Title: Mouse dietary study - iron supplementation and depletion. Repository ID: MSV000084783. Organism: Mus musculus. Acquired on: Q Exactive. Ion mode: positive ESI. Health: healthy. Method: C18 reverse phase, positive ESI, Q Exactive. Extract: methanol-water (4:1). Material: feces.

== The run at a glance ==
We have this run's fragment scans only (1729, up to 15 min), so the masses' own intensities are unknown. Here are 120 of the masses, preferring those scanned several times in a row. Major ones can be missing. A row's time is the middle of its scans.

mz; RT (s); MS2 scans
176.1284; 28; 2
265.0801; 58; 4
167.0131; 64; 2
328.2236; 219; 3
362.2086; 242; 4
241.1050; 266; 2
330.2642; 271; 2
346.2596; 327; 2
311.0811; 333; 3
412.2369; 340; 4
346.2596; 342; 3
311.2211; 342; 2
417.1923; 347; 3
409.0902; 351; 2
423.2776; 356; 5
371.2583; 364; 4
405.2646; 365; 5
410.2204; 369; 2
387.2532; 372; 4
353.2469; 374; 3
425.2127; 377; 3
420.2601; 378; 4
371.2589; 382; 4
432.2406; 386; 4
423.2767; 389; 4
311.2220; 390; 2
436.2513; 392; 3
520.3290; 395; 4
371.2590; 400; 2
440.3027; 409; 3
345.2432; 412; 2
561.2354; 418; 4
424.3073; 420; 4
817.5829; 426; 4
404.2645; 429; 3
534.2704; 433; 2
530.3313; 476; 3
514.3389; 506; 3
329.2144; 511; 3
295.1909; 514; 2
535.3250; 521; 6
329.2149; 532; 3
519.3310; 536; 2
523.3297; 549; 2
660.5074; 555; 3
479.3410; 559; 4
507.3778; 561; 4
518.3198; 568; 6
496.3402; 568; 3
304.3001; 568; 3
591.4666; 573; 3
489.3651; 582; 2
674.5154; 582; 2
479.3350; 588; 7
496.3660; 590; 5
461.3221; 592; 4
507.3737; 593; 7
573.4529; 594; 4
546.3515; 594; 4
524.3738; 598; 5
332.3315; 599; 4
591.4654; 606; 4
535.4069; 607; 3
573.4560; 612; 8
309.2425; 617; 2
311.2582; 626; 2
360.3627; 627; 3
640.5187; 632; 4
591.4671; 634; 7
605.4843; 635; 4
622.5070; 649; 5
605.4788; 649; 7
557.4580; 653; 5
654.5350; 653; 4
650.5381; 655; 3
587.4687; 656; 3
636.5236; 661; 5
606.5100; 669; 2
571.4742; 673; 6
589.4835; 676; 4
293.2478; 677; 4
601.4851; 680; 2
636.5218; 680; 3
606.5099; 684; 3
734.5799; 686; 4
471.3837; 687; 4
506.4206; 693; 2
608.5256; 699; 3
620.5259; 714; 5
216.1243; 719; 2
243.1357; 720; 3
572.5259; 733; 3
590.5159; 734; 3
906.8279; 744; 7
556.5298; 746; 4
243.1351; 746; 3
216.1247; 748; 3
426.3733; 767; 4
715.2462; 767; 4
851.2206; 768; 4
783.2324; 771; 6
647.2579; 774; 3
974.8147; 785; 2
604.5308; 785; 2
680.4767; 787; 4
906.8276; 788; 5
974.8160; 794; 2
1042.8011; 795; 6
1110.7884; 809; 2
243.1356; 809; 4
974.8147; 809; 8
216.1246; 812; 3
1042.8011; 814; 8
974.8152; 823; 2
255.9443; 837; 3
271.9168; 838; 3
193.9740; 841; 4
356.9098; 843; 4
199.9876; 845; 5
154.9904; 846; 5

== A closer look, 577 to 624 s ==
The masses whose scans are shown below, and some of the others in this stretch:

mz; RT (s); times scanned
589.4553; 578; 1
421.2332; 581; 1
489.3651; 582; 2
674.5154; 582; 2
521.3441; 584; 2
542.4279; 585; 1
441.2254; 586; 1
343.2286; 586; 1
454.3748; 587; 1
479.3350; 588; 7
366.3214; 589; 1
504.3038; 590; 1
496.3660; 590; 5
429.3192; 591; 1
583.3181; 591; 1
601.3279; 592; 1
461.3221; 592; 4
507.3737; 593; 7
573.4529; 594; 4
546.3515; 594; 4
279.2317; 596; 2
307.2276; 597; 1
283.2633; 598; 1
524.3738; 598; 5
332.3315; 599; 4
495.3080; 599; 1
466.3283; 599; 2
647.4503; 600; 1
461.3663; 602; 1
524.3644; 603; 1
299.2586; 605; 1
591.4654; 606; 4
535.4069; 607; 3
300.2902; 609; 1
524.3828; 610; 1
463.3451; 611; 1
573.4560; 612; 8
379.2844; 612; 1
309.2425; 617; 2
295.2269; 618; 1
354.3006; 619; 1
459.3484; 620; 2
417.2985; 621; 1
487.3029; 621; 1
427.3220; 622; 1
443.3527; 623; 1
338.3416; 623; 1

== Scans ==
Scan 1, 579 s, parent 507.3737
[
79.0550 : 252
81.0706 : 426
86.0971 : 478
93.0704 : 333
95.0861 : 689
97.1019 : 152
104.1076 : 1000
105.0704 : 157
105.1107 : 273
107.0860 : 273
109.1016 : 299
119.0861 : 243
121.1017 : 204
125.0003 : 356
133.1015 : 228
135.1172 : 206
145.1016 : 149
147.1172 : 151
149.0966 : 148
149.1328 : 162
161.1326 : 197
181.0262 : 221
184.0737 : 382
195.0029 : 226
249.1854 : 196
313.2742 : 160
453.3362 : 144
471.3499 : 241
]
Small ions: 161.1326 C12H17+, 149.1328 C11H17+, 149.0966 C10H13O+, 147.1172 C11H15+, 145.1016 C11H13+, 135.1172 C10H15+, 133.1015 C10H13+, 121.1017 C9H13+, 119.0861 C9H11+, 109.1016 C8H13+, 107.0860 C8H11+, 105.0704 C8H9+, 104.1076 C5H14NO+, 97.1019 C7H13+, 95.0861 C7H11+, 93.0704 C7H9+, 86.0971 C5H12N+, 81.0706 C6H9+, 79.0550 C6H7+.

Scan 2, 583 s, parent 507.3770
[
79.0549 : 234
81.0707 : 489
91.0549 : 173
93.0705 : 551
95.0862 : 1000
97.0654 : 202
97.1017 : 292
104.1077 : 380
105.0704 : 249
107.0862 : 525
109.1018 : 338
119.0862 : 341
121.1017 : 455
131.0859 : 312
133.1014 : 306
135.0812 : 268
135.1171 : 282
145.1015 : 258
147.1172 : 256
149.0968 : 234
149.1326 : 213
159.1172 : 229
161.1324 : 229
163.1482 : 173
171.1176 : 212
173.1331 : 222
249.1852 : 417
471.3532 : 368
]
Small ions: 173.1331 C13H17+, 171.1176 C13H15+, 163.1482 C12H19+, 161.1324 C12H17+, 159.1172 C12H15+, 149.1326 C11H17+, 149.0968 C10H13O+, 147.1172 C11H15+, 145.1015 C11H13+, 135.1171 C10H15+, 135.0812 C9H11O+, 133.1014 C10H13+, 131.0859 C10H11+, 121.1017 C9H13+, 119.0862 C9H11+, 109.1018 C8H13+, 107.0862 C8H11+, 105.0704 C8H9+, 104.1077 C5H14NO+, 97.1017 C7H13+, 97.0654 C6H9O+, 95.0862 C7H11+, 93.0705 C7H9+, 91.0549 C7H7+, 81.0707 C6H9+, 79.0549 C6H7+.

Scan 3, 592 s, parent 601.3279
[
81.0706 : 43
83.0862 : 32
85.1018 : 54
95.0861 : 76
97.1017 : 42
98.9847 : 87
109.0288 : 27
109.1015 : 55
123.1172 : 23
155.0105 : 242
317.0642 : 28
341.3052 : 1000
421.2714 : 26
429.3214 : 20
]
Small ions: 109.1015 C8H13+, 95.0861 C7H11+, 85.1018 C6H13+. Tentative formulas, best first: C27H55O10P2+ 0.12.

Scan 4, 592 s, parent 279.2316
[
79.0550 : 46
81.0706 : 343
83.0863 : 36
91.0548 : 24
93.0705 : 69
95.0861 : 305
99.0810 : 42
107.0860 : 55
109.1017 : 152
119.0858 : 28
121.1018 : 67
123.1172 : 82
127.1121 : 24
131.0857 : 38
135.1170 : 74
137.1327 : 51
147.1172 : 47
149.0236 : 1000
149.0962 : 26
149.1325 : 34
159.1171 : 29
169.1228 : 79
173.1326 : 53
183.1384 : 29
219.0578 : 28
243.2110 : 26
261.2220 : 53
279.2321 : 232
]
The ion is C18H31O2+.

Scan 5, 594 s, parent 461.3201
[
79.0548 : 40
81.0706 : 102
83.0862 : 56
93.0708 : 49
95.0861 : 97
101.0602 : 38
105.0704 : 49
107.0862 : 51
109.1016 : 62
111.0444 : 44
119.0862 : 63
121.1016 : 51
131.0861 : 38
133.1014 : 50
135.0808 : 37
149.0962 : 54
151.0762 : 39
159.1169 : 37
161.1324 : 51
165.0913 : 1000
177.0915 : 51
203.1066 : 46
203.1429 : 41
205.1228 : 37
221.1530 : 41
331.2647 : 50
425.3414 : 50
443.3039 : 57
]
Small ions: 161.1324 C12H17+, 121.1016 C9H13+, 119.0862 C9H11+, 109.1016 C8H13+, 107.0862 C8H11+, 95.0861 C7H11+, 83.0862 C6H11+, 81.0706 C6H9+.

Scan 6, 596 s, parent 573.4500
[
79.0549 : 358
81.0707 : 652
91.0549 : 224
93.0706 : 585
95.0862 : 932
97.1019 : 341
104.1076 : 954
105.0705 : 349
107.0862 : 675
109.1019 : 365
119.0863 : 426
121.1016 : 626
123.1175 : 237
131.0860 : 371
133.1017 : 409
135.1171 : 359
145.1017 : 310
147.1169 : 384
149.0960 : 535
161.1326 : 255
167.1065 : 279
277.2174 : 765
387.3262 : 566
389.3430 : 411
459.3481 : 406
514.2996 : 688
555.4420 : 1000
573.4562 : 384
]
Tentative composition C36H61O5+. Estimated probability 0.82.
Peak assignments:
  m/z 573.4562 precursor
  m/z 555.4420 C36H59O4+ (H2O lost)
  m/z 459.3481 C29H47O4+
  m/z 389.3430 C26H45O2+
  m/z 387.3262 C26H43O2+
  m/z 277.2174 C18H29O2+
  m/z 167.1065 C10H15O2+
  m/z 161.1326 C12H17+
  m/z 149.0960 C10H13O+
  m/z 147.1169 C11H15+
  m/z 145.1017 C11H13+
  m/z 135.1171 C10H15+
  m/z 133.1017 C10H13+
  m/z 131.0860 C10H11+
  m/z 123.1175 C9H15+
  m/z 121.1016 C9H13+
  m/z 119.0863 C9H11+
  m/z 109.1019 C8H13+
  m/z 107.0862 C8H11+
  m/z 105.0705 C8H9+
  m/z 97.1019 C7H13+
  m/z 95.0862 C7H11+
  m/z 93.0706 C7H9+
  m/z 91.0549 C7H7+
  m/z 81.0707 C6H9+
  m/z 79.0549 C6H7+

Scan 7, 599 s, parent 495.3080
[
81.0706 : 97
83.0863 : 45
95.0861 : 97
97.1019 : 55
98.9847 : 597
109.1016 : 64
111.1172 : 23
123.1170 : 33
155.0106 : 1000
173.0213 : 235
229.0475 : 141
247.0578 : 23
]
C24H48O8P+; most likely C24H47O8P as [M+H]+. No structure assigned. Estimated probability 0.99. Likely class: Glycerophospholipids.
Peak assignments:
  m/z 229.0475 C6H14O7P+
  m/z 173.0213 C3H10O6P+
  m/z 155.0106 C3H8O5P+
  m/z 109.1016 C8H13+
  m/z 98.9847 H4O4P+
  m/z 97.1019 C7H13+
  m/z 95.0861 C7H11+
  m/z 83.0863 C6H11+
  m/z 81.0706 C6H9+

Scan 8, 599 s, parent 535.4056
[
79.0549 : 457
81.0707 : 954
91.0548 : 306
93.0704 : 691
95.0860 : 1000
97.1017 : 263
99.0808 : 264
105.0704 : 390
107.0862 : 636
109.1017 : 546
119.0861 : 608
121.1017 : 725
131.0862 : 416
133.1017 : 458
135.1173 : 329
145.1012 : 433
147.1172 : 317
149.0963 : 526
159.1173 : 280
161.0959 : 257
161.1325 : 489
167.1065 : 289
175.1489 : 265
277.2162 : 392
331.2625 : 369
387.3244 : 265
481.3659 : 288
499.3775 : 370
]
Small ions: 161.1325 C12H17+, 159.1173 C12H15+, 147.1172 C11H15+, 145.1012 C11H13+, 135.1173 C10H15+, 133.1017 C10H13+, 131.0862 C10H11+, 121.1017 C9H13+, 119.0861 C9H11+, 109.1017 C8H13+, 107.0862 C8H11+, 105.0704 C8H9+, 99.0808 C6H11O+, 97.1017 C7H13+, 95.0860 C7H11+, 93.0704 C7H9+, 91.0548 C7H7+, 81.0707 C6H9+, 79.0549 C6H7+.

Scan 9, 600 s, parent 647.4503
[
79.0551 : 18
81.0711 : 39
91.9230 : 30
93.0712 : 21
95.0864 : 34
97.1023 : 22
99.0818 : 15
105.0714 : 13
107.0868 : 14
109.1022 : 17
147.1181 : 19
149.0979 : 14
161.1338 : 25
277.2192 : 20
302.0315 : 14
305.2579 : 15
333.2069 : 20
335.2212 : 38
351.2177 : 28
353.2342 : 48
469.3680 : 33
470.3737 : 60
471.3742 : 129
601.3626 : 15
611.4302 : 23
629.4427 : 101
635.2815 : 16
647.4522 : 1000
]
Mass differences fit H2O to 629.4427, 2 H2O to 611.4302. Small ions: 109.1022 C8H13+, 95.0864 C7H11+, 79.0551 C6H7+.

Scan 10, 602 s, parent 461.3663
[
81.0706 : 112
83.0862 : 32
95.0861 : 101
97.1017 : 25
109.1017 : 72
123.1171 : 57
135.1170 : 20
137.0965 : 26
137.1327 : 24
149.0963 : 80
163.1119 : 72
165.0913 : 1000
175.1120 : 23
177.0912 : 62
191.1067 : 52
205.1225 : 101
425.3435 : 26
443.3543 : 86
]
Tentative formulas, best first: C26H53O4S+ 0.67. Top candidate: [M+H]+ of C26H52O4S. Assuming C26H53O4S+: assigned product ions: 165.0913 C10H13O2+, 163.1119 C11H15O+, 149.0963 C10H13O+, 123.1171 C9H15+, 109.1017 C8H13+, 95.0861 C7H11+, 81.0706 C6H9+.

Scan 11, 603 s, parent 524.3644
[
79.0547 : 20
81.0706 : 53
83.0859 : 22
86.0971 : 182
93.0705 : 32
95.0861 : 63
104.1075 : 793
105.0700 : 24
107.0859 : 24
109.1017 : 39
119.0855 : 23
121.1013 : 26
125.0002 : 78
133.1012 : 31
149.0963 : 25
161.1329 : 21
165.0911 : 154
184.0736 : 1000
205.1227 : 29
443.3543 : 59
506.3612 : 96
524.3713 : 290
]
Small ions: 104.1075 C5H14NO+, 95.0861 C7H11+, 86.0971 C5H12N+, 81.0706 C6H9+.

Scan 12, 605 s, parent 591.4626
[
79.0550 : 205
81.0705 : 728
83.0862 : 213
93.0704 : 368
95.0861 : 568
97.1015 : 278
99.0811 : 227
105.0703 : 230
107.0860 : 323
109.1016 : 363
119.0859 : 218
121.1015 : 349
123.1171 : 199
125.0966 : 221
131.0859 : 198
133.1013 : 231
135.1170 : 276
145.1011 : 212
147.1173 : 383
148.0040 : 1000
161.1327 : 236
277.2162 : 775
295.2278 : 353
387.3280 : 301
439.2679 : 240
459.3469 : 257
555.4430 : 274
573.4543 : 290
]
Tentative composition C36H63O6+. Estimated probability 0.56.
Peak assignments:
  m/z 573.4543 C36H61O5+ (H2O lost)
  m/z 555.4430 C36H59O4+ (2 H2O lost)
  m/z 459.3469 C29H47O4+
  m/z 387.3280 C26H43O2+
  m/z 295.2278 C18H31O3+
  m/z 277.2162 C18H29O2+
  m/z 161.1327 C12H17+
  m/z 147.1173 C11H15+
  m/z 145.1011 C11H13+
  m/z 135.1170 C10H15+
  m/z 133.1013 C10H13+
  m/z 131.0859 C10H11+
  m/z 125.0966 C8H13O+
  m/z 123.1171 C9H15+
  m/z 121.1015 C9H13+
  m/z 119.0859 C9H11+
  m/z 109.1016 C8H13+
  m/z 107.0860 C8H11+
  m/z 105.0703 C8H9+
  m/z 99.0811 C6H11O+
  m/z 97.1015 C7H13+
  m/z 95.0861 C7H11+
  m/z 93.0704 C7H9+
  m/z 83.0862 C6H11+
  m/z 81.0705 C6H9+
  m/z 79.0550 C6H7+

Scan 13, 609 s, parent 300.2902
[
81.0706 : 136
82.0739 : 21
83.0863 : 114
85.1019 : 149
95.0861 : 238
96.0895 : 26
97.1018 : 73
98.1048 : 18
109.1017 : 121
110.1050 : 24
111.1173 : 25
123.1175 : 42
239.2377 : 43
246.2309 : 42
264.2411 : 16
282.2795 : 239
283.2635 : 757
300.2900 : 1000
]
[M+H]+ of C18H37NO2; probably Palmitoylethanolamide, CCCCCCCCCCCCCCCC(=O)NCCO or a near isomer. Estimated probability 0.76.
Peak assignments:
  m/z 300.2900 precursor
  m/z 283.2635 C18H35O2+ (NH3 lost)
  m/z 282.2795 C18H36NO+ (H2O lost)
  m/z 239.2377 C16H31O+ (C2H7NO lost)
  m/z 123.1175 C9H15+
  m/z 109.1017 C8H13+
  m/z 97.1018 C7H13+
  m/z 95.0861 C7H11+
  m/z 85.1019 C6H13+
  m/z 83.0863 C6H11+
  m/z 81.0706 C6H9+

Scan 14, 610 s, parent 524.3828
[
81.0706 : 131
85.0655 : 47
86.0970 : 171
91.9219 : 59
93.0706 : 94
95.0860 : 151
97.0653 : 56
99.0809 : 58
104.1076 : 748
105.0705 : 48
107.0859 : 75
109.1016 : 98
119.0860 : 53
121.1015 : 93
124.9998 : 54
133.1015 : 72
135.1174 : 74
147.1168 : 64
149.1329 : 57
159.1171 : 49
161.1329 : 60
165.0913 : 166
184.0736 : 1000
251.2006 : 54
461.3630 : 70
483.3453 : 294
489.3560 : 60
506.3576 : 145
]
Small ions: 161.1329 C12H17+, 149.1329 C11H17+, 147.1168 C11H15+, 135.1174 C10H15+, 133.1015 C10H13+, 121.1015 C9H13+, 119.0860 C9H11+, 109.1016 C8H13+, 107.0859 C8H11+, 104.1076 C5H14NO+, 99.0809 C6H11O+, 97.0653 C6H9O+, 95.0860 C7H11+, 93.0706 C7H9+, 86.0970 C5H12N+, 81.0706 C6H9+.

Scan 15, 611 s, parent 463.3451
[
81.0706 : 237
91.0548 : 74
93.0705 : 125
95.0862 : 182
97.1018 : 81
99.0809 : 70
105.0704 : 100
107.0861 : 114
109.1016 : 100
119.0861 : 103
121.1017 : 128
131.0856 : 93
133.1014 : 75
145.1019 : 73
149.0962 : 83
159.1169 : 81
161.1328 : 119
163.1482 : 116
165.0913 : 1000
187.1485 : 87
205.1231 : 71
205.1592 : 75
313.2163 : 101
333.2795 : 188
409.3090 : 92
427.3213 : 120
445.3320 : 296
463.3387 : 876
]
Small ions: 163.1482 C12H19+, 161.1328 C12H17+, 159.1169 C12H15+, 145.1019 C11H13+, 133.1014 C10H13+, 131.0856 C10H11+, 121.1017 C9H13+, 119.0861 C9H11+, 109.1016 C8H13+, 107.0861 C8H11+, 105.0704 C8H9+, 99.0809 C6H11O+, 97.1018 C7H13+, 95.0862 C7H11+, 93.0705 C7H9+, 91.0548 C7H7+, 81.0706 C6H9+. Tentative formulas, best first: C28H48ClN2O+ 0.09.

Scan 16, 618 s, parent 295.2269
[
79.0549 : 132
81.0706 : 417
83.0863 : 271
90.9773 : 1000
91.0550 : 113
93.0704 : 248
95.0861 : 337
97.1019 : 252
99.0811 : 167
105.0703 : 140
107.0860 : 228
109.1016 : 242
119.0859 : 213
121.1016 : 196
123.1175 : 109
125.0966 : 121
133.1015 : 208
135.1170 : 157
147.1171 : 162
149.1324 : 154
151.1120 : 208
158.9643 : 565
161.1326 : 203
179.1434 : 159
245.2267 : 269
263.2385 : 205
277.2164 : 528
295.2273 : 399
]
The ion is C18H31O3+. Estimated probability 1.00.
Peak assignments:
  m/z 295.2273 precursor
  m/z 277.2164 C18H29O2+ (H2O lost)
  m/z 179.1434 C12H19O+
  m/z 161.1326 C12H17+
  m/z 151.1120 C10H15O+
  m/z 149.1324 C11H17+
  m/z 147.1171 C11H15+
  m/z 135.1170 C10H15+
  m/z 133.1015 C10H13+
  m/z 125.0966 C8H13O+
  m/z 123.1175 C9H15+
  m/z 121.1016 C9H13+
  m/z 119.0859 C9H11+
  m/z 109.1016 C8H13+
  m/z 107.0860 C8H11+
  m/z 105.0703 C8H9+
  m/z 99.0811 C6H11O+
  m/z 97.1019 C7H13+
  m/z 95.0861 C7H11+
  m/z 93.0704 C7H9+
  m/z 91.0550 C7H7+
  m/z 83.0863 C6H11+
  m/z 81.0706 C6H9+
  m/z 79.0549 C6H7+

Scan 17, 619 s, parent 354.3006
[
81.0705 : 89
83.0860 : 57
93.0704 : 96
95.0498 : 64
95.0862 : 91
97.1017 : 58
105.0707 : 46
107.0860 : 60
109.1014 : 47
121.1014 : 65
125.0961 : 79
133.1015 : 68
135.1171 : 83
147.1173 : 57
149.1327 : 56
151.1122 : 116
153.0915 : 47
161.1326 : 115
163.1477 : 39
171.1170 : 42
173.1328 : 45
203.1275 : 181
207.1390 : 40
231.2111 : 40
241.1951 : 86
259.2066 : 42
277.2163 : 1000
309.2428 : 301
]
A weak lead: FA 21:3;O, C21H36O3, [M+NH4]+. Estimated probability 0.61.
Peak assignments:
  m/z 309.2428 C19H33O3+ (C2H7N lost)
  m/z 277.2163 C18H29O2+
  m/z 259.2066 C18H27O+
  m/z 241.1951 C18H25+
  m/z 173.1328 C13H17+
  m/z 171.1170 C13H15+
  m/z 161.1326 C12H17+
  m/z 153.0915 C9H13O2+
  m/z 151.1122 C10H15O+
  m/z 149.1327 C11H17+
  m/z 147.1173 C11H15+
  m/z 135.1171 C10H15+
  m/z 133.1015 C10H13+
  m/z 125.0961 C8H13O+
  m/z 121.1014 C9H13+
  m/z 109.1014 C8H13+
  m/z 107.0860 C8H11+
  m/z 105.0707 C8H9+
  m/z 97.1017 C7H13+
  m/z 95.0862 C7H11+
  m/z 95.0498 C6H7O+
  m/z 93.0704 C7H9+
  m/z 83.0860 C6H11+
  m/z 81.0705 C6H9+

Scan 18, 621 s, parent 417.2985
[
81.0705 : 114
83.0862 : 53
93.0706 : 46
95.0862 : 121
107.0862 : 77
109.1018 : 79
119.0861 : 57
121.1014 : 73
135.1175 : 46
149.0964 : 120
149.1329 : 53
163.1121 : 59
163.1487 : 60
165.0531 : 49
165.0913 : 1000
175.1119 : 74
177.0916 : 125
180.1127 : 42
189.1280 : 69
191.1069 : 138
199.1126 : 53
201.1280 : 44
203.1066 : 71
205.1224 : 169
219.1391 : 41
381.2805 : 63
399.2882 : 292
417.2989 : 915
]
C26H41O4+; most likely C26H40O4 as [M+H]+. No structure assigned. Estimated probability 0.85.
Peak assignments:
  m/z 417.2989 precursor
  m/z 381.2805 C26H37O2+ (2 H2O lost)
  m/z 219.1391 C14H19O2+
  m/z 205.1224 C13H17O2+
  m/z 203.1066 C13H15O2+
  m/z 201.1280 C14H17O+
  m/z 199.1126 C14H15O+
  m/z 191.1069 C12H15O2+
  m/z 189.1280 C13H17O+
  m/z 177.0916 C11H13O2+
  m/z 175.1119 C12H15O+
  m/z 165.0913 C10H13O2+
  m/z 163.1487 C12H19+
  m/z 163.1121 C11H15O+
  m/z 149.1329 C11H17+
  m/z 149.0964 C10H13O+
  m/z 135.1175 C10H15+
  m/z 121.1014 C9H13+
  m/z 119.0861 C9H11+
  m/z 109.1018 C8H13+
  m/z 107.0862 C8H11+
  m/z 95.0862 C7H11+
  m/z 93.0706 C7H9+
  m/z 83.0862 C6H11+
  m/z 81.0705 C6H9+
Ranked candidates for C26H40O4 [M+H]+:
  CC(=CCCCCC(C)C(=O)O)CCCC1(C)CCc2c(C)c(O)c(C)c(C)c2O1: 8%
  CC(=CCCC(C)CCCC1(C)CCc2c(C)c(O)c(C)c(C)c2O1)CCC(=O)O (in silico): 5%
  something else: 87%

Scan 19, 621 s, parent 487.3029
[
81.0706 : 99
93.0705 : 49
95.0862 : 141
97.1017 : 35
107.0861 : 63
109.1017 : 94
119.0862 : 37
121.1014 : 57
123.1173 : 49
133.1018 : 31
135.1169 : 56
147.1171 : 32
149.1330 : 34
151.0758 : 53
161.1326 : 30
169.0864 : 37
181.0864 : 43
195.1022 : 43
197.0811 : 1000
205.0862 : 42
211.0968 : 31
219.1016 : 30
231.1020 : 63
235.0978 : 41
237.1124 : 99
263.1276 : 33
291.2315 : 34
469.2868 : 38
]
Small ions: 135.1169 C10H15+, 121.1014 C9H13+, 109.1017 C8H13+, 107.0861 C8H11+, 95.0862 C7H11+, 81.0706 C6H9+. Tentative formulas, best first: C24H43N2O8+ 0.18.

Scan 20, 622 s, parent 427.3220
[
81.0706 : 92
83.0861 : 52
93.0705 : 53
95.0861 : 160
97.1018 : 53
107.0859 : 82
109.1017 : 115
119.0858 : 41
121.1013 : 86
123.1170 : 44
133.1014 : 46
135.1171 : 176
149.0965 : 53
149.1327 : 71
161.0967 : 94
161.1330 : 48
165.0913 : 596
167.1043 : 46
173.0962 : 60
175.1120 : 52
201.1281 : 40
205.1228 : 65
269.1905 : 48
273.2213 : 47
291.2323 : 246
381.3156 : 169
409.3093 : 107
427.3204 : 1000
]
The ion is C28H43O3+. Estimated probability 0.99. Likely class: Steroids and steroid derivatives.
Peak assignments:
  m/z 427.3204 precursor
  m/z 381.3156 C27H41O+ (CH2O2 lost)
  m/z 291.2323 C19H31O2+
  m/z 273.2213 C19H29O+
  m/z 269.1905 C19H25O+
  m/z 205.1228 C13H17O2+
  m/z 201.1281 C14H17O+
  m/z 175.1120 C12H15O+
  m/z 173.0962 C12H13O+
  m/z 165.0913 C10H13O2+
  m/z 161.1330 C12H17+
  m/z 161.0967 C11H13O+
  m/z 149.1327 C11H17+
  m/z 149.0965 C10H13O+
  m/z 135.1171 C10H15+
  m/z 133.1014 C10H13+
  m/z 123.1170 C9H15+
  m/z 121.1013 C9H13+
  m/z 119.0858 C9H11+
  m/z 109.1017 C8H13+
  m/z 107.0859 C8H11+
  m/z 97.1018 C7H13+
  m/z 95.0861 C7H11+
  m/z 93.0705 C7H9+
  m/z 83.0861 C6H11+
  m/z 81.0706 C6H9+

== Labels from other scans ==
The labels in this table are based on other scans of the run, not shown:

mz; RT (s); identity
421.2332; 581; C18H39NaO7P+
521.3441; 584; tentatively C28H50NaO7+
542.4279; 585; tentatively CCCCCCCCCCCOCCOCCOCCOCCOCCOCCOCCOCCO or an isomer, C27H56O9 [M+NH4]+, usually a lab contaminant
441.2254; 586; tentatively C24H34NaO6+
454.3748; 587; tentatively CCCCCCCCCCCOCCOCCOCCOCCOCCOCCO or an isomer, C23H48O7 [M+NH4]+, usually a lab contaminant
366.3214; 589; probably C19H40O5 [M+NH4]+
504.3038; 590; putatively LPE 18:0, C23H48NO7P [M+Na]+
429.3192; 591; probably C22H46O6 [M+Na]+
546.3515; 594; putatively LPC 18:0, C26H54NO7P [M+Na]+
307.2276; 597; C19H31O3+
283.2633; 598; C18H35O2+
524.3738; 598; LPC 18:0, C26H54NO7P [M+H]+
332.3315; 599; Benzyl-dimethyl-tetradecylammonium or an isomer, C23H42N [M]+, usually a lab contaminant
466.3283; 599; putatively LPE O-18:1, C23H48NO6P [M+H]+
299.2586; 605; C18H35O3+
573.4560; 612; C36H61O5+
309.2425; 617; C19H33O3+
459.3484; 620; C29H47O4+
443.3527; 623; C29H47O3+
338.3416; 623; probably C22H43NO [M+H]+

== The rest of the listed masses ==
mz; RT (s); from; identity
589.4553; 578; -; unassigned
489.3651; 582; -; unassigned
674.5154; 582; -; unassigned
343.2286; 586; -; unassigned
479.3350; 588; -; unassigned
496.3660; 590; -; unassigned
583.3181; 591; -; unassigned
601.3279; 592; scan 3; unassigned
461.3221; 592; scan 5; unassigned
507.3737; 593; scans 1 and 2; unassigned
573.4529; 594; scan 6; tentatively C36H61O5+
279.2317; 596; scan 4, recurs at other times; probably C18H31O2+ (perhaps background, or a peak's tail)
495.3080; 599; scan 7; probably C24H47O8P [M+H]+
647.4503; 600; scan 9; unassigned
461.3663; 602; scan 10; unassigned
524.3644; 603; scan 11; unassigned
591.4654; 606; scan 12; tentatively C36H63O6+
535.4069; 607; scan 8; unassigned
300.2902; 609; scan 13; likely Palmitoylethanolamide or an isomer, C18H37NO2 [M+H]+
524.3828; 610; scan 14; unassigned
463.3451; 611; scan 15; unassigned
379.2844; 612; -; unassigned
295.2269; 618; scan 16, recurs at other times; C18H31O3+ (perhaps background, or a peak's tail)
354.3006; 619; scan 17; tentatively FA 21:3;O, C21H36O3 [M+NH4]+
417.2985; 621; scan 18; probably C26H40O4 [M+H]+
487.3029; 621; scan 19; unassigned
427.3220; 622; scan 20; C28H43O3+